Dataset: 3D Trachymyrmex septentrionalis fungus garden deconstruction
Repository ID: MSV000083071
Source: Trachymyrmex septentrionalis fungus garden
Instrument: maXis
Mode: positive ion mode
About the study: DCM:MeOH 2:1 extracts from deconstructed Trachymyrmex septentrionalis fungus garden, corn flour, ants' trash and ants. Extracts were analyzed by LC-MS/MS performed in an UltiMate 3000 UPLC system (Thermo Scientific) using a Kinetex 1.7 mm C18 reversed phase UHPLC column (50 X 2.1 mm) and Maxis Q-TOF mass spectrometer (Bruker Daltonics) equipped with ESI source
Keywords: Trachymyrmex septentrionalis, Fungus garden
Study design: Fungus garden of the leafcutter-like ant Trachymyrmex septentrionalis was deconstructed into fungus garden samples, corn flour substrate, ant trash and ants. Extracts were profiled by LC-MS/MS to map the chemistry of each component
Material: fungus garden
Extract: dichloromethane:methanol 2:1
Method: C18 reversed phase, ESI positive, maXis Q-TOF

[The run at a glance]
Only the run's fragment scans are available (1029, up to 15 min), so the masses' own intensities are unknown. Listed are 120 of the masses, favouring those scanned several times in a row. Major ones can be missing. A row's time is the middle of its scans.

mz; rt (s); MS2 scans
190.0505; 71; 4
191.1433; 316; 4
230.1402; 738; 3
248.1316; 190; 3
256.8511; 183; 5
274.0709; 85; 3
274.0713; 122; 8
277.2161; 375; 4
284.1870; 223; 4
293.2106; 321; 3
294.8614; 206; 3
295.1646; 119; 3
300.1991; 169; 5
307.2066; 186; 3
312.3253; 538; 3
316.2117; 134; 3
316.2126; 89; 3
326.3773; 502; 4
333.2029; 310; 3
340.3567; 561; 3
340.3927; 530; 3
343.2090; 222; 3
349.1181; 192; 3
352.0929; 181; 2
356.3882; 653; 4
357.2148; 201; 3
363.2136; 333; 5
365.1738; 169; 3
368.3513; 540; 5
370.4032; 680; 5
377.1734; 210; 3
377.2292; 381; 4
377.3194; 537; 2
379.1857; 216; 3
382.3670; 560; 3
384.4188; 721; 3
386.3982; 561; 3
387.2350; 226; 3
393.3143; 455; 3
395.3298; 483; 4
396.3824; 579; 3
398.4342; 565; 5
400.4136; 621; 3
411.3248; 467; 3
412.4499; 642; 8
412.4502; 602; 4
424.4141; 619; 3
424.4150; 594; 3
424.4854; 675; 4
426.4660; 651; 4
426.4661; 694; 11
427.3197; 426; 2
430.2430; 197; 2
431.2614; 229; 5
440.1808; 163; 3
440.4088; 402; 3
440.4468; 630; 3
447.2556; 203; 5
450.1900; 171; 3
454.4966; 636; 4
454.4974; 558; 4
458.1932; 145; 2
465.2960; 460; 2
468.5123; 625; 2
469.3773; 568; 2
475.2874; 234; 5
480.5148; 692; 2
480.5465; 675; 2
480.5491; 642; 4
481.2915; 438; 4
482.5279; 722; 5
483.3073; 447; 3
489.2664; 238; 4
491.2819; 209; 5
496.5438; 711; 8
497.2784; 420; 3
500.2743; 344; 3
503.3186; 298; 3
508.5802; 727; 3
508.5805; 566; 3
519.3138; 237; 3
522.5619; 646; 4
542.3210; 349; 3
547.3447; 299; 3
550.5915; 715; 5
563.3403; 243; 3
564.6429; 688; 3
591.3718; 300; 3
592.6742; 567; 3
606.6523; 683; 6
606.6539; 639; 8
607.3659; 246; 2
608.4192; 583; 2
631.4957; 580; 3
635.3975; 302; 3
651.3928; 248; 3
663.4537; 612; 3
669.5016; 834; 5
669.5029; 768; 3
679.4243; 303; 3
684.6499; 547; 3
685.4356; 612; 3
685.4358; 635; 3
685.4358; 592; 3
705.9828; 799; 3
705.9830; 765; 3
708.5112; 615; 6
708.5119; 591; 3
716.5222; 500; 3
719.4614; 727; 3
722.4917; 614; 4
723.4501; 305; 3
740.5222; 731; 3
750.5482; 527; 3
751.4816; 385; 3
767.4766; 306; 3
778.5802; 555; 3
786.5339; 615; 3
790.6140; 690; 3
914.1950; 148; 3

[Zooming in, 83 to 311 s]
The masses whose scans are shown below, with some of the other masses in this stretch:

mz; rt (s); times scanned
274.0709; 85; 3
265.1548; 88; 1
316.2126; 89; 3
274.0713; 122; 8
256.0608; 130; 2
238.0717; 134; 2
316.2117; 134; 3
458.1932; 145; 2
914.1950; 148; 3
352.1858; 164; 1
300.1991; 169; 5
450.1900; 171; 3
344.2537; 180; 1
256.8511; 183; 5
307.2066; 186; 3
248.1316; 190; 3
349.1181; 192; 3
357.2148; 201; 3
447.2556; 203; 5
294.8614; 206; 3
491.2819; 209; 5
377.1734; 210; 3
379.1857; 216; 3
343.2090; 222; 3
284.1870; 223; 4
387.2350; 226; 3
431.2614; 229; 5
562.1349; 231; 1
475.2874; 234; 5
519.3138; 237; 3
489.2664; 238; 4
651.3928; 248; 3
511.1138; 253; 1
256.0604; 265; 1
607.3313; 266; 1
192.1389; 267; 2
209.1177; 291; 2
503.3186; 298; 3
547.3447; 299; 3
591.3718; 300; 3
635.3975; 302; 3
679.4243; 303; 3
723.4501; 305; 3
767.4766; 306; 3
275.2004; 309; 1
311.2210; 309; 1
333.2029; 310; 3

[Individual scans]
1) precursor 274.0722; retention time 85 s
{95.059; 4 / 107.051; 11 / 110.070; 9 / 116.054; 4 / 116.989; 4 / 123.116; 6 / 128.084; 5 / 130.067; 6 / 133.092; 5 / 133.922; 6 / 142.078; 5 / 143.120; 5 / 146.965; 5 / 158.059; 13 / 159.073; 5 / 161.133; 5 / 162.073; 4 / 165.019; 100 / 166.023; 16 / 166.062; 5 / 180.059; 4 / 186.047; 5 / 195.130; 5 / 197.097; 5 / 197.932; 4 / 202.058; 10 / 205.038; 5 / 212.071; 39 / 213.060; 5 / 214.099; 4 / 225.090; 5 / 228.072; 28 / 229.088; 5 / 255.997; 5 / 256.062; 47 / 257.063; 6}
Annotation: Likely formula C14H11NO5 ([M+H]+, ion C14H12NO5+). A better scan would help confirm this. Confidence 0.79.
Peaks:
- 256.062 C14H10NO4+ loss of H2O
- 212.071 C13H10NO2+ loss of CH2O3
- 165.019 C8H5O4+

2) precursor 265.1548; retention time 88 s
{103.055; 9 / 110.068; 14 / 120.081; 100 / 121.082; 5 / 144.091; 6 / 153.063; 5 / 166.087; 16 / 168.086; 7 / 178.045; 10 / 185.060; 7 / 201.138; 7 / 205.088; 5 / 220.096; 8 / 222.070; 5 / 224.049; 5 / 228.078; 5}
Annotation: Likely formula C14H20N2O3 ([M+H]+, ion C14H21N2O3+). Confidence 0.91. Likely class: Carboxylic acids and derivatives. A better scan would help confirm this.
Peaks:
- 201.138 C13H17N2+ loss of CH2O2 + H2O
- 166.087 C9H12NO2+ loss of C5H9NO
- 120.081 C8H10N+
- 103.055 C8H7+
Ranked candidates for C14H20N2O3 [M+H]+:
- 2-(5-aminopentanoylamino)-3-phenylpropanoic acid, NCCCCC(=O)NC(Cc1ccccc1)C(=O)O 0.18
- 2-(butan-2-ylcarbamoylamino)-3-phenylpropanoic acid, CCC(C)NC(=O)NC(Cc1ccccc1)C(=O)O 0.03
- other 0.79

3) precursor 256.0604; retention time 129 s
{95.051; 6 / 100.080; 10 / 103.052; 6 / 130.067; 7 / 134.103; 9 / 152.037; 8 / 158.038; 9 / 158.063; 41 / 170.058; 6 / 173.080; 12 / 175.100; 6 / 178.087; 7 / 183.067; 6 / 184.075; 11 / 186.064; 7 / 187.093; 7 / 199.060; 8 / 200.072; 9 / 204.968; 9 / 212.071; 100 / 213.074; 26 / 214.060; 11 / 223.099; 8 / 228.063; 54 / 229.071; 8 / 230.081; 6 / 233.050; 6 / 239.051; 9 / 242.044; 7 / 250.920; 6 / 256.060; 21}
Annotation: Likely formula C14H9NO4 ([M+H]+, ion C14H10NO4+).

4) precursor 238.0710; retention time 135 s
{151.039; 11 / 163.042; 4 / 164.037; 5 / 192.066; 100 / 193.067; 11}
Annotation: Likely formula C11H11NO5 ([M+H]+, ion C11H12NO5+). A better scan would help confirm this. Confidence 0.90.
Peaks:
- 192.066 C10H10NO3+ loss of CH2O2
- 151.039 C8H7O3+ loss of C3H5NO2

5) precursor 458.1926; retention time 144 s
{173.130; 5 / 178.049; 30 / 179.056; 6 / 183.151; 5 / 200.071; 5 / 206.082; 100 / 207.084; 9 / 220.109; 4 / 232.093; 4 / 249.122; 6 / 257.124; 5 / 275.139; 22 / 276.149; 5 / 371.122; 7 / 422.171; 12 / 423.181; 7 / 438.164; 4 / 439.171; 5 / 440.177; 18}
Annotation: Best ion formula, uncertain: C23H28N3O7+. Confidence 0.58.
Peaks:
- 422.171 C23H24N3O5+ loss of 2 H2O
- 275.139 C15H19N2O3+
- 232.093 C8H14N3O5+
- 220.109 C11H14N3O2+
- 206.082 C11H12NO3+
- 200.071 C12H10NO2+
- 183.151 C10H19N2O+
- 179.056 C6H11O6+
- 178.049 C9H8NO3+
- 173.130 C8H17N2O2+

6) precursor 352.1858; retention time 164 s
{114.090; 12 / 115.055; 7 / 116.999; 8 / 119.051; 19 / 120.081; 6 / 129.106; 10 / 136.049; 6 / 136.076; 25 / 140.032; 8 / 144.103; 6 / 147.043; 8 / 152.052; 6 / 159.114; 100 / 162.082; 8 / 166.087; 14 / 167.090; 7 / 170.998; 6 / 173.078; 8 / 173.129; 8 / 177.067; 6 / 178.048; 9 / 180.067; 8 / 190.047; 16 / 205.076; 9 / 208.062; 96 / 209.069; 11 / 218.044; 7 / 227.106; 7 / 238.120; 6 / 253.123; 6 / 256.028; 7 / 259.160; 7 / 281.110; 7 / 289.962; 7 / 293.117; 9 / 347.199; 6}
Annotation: By mass alone: 144.103 C7H14NO2+, 120.081 C8H10N+, 115.055 C9H7+. Tentative formulas, best first: C17H26N3O5+ 0.24.

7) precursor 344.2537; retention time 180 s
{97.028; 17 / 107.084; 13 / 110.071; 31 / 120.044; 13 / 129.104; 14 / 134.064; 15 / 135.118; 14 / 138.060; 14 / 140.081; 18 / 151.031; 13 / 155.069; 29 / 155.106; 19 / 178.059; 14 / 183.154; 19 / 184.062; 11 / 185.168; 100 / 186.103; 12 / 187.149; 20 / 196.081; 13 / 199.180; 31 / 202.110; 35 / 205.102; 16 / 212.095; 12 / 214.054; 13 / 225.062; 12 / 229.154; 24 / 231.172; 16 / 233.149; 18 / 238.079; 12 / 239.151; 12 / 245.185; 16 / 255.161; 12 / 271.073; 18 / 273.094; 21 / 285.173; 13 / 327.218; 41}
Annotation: Best ion formula, uncertain: C17H34N3O4+. A better scan would help confirm this. Some main peaks are unassigned, so the spectrum may be mixed.

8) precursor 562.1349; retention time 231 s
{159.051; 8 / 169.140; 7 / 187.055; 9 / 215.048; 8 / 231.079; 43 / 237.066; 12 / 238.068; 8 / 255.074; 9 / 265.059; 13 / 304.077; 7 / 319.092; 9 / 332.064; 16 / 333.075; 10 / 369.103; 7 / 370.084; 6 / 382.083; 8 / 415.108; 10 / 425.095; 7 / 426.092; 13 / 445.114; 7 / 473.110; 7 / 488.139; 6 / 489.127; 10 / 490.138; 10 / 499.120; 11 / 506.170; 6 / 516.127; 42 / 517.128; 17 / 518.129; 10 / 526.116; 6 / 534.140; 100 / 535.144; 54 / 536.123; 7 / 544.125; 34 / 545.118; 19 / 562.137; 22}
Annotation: Mass differences fit H2O to 544.125, CO to 534.140.

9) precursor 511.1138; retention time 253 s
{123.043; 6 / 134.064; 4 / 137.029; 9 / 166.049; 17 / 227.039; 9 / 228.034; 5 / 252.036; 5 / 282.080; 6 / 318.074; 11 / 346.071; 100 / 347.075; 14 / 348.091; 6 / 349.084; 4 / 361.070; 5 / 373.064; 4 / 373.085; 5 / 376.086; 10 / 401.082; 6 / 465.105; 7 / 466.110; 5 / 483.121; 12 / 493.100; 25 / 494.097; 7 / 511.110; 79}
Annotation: Formula only (level 4): ion C21H16FN8O7+; adduct uncertain.
Peaks:
- 511.110 C21H16FN8O7+ precursor
- 493.100 C21H14FN8O6+ loss of H2O
- 483.121 C20H16FN8O6+ loss of CO
- 466.110 C20H16N7O7+ loss of CFN

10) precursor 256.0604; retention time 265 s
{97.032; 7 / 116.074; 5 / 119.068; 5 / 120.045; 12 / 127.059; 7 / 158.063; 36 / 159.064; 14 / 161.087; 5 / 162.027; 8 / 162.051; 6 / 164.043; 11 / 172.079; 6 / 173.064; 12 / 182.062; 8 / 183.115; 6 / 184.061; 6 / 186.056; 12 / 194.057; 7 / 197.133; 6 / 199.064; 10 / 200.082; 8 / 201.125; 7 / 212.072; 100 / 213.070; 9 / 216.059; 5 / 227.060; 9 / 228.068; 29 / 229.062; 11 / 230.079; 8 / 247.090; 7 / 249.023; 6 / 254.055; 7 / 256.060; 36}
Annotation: Likely formula C14H9NO4 ([M+H]+, ion C14H10NO4+). Confidence 0.82.
Peaks:
- 228.068 C13H10NO3+ loss of CO
- 212.072 C13H10NO2+ loss of CO2
- 186.056 C11H8NO2+ loss of C3H2O2
- 120.045 C7H6NO+
Ranked candidates for C14H9NO4 [M+H]+:
- 9H-carbazole-3,6-dicarboxylic acid, O=C(O)c1ccc2[nH]c3ccc(C(=O)O)cc3c2c1 0.14
- other 0.86

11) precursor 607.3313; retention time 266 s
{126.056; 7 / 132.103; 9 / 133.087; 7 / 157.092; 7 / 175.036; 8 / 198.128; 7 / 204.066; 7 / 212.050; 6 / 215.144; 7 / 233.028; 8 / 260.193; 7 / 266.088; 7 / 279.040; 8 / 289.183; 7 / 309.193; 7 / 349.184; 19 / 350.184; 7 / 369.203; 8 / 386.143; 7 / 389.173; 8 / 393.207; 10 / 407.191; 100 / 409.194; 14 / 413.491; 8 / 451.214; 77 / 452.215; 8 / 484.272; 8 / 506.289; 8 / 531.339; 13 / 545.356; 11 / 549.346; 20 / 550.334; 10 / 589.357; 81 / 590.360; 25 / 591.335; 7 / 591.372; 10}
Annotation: By mass alone: 132.103 C6H14NO2+, 126.056 C6H8NO2+.

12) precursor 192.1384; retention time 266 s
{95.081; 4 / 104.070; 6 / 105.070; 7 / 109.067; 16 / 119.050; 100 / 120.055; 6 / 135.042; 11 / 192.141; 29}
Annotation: Ion formula C12H18NO+; adduct and structure open. Confidence 1.00. Likely class: Benzene and substituted derivatives.
Peaks:
- 192.141 C12H18NO+ precursor
- 119.050 C8H7O+ loss of C4H11N
- 105.070 C8H9+ loss of C4H9NO

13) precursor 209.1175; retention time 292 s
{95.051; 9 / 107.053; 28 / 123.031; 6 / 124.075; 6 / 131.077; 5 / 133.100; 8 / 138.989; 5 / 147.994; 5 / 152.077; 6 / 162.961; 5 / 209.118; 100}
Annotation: Best ion formula, uncertain: C12H17O3+.

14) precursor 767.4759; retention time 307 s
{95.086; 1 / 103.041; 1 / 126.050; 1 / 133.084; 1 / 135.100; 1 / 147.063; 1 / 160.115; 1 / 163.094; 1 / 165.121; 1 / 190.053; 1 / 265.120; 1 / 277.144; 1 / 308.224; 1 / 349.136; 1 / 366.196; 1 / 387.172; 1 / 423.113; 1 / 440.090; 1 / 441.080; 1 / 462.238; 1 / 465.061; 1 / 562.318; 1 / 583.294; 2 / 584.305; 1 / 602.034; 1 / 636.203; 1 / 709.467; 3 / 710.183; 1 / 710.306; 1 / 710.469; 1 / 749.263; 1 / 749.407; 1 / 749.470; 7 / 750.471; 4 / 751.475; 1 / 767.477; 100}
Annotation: Mass differences fit H2O to 749.470. By mass alone: 95.086 C7H11+.

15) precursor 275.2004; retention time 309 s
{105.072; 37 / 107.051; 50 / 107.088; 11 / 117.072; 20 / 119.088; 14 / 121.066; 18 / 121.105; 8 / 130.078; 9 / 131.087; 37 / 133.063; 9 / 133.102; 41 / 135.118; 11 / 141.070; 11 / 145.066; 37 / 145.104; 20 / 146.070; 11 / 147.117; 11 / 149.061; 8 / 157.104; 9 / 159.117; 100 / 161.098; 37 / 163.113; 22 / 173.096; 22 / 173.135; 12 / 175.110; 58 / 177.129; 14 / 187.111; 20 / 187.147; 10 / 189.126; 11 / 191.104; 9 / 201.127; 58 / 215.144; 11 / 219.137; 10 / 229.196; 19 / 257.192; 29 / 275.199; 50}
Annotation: Ion formula C18H27O2+; adduct and structure open. Confidence 1.00.
Peaks:
- 275.199 C18H27O2+ precursor
- 257.192 C18H25O+ loss of H2O
- 229.196 C17H25+ loss of CH2O2
- 215.144 C15H19O+ loss of C3H8O
- 201.127 C14H17O+ loss of C4H10O
- 177.129 C12H17O+ loss of C6H10O
- 173.096 C12H13O+
- 159.117 C12H15+
- 147.117 C11H15+
- 145.066 C10H9O+
- 141.070 C11H9+
- 135.118 C10H15+
- 133.102 C10H13+
- 131.087 C10H11+
- 121.066 C8H9O+

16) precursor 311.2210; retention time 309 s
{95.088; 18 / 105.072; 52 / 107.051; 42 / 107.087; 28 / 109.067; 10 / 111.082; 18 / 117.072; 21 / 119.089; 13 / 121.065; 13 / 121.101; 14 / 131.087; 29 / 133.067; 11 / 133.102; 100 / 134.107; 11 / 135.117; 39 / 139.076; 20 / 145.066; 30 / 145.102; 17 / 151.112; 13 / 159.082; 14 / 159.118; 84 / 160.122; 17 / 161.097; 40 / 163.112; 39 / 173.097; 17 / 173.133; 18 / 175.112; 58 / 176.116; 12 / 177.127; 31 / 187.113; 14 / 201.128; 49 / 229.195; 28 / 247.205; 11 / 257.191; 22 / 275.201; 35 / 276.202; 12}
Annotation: Ion formula C18H31O4+; adduct and structure open. Confidence 1.00.
Peaks:
- 275.201 C18H27O2+ loss of 2 H2O
- 257.191 C18H25O+ loss of 3 H2O
- 247.205 C17H27O+ loss of CH2O2 + H2O
- 229.195 C17H25+
- 177.127 C12H17O+
- 163.112 C11H15O+
- 161.097 C11H13O+
- 159.118 C12H15+
- 151.112 C10H15O+
- 145.102 C11H13+
- 145.066 C10H9O+
- 139.076 C8H11O2+
- 135.117 C10H15+
- 133.102 C10H13+
- 131.087 C10H11+
- 121.101 C9H13+
- 121.065 C8H9O+
- 107.087 C8H11+

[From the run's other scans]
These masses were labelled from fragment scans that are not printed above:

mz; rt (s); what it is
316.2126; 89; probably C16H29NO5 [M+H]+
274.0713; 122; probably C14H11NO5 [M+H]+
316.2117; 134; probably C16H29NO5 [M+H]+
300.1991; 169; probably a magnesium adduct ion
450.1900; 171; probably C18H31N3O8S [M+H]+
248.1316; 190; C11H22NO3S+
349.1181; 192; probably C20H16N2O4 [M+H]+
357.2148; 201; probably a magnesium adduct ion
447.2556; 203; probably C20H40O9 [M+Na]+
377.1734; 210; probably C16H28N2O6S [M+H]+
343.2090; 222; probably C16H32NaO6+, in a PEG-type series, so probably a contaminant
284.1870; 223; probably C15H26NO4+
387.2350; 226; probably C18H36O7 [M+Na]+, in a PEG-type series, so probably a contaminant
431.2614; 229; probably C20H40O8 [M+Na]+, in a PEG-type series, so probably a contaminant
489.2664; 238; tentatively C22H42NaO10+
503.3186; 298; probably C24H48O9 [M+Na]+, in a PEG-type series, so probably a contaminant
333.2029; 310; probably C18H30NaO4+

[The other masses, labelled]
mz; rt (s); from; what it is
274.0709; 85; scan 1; probably C14H11NO5 [M+H]+
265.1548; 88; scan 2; probably C14H20N2O3 [M+H]+
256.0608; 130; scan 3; probably C14H9NO4 [M+H]+
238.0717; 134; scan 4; probably C11H11NO5 [M+H]+
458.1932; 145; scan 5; tentatively C23H28N3O7+
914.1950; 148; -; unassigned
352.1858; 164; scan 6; unassigned
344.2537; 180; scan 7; tentatively C17H34N3O4+ (the spectrum may be mixed)
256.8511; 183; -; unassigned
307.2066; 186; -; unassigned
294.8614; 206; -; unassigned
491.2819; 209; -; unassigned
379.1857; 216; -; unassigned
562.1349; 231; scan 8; unassigned
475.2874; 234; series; likely a PEG-type polymer or detergent, in a series 44.026 Da apart in neutral mass
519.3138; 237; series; likely a PEG-type polymer or detergent, in a series 44.026 Da apart in neutral mass
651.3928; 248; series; likely a PEG-type polymer or detergent, in a series 44.026 Da apart in neutral mass
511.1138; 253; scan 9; C21H16FN8O7+
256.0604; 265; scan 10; probably C14H9NO4 [M+H]+
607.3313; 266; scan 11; unassigned
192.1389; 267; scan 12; C12H18NO+
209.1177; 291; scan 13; tentatively C12H17O3+
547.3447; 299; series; likely a PEG-type polymer or detergent, in a series 44.026 Da apart in neutral mass
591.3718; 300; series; likely a PEG-type polymer or detergent, in a series 44.026 Da apart in neutral mass
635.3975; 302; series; likely a PEG-type polymer or detergent, in a series 44.026 Da apart in neutral mass
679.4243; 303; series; likely a PEG-type polymer or detergent, in a series 44.026 Da apart in neutral mass
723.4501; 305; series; likely a PEG-type polymer or detergent, in a series 44.026 Da apart in neutral mass
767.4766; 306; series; likely a PEG-type polymer or detergent, in a series 44.026 Da apart in neutral mass
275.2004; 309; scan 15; C18H27O2+
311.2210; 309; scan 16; C18H31O4+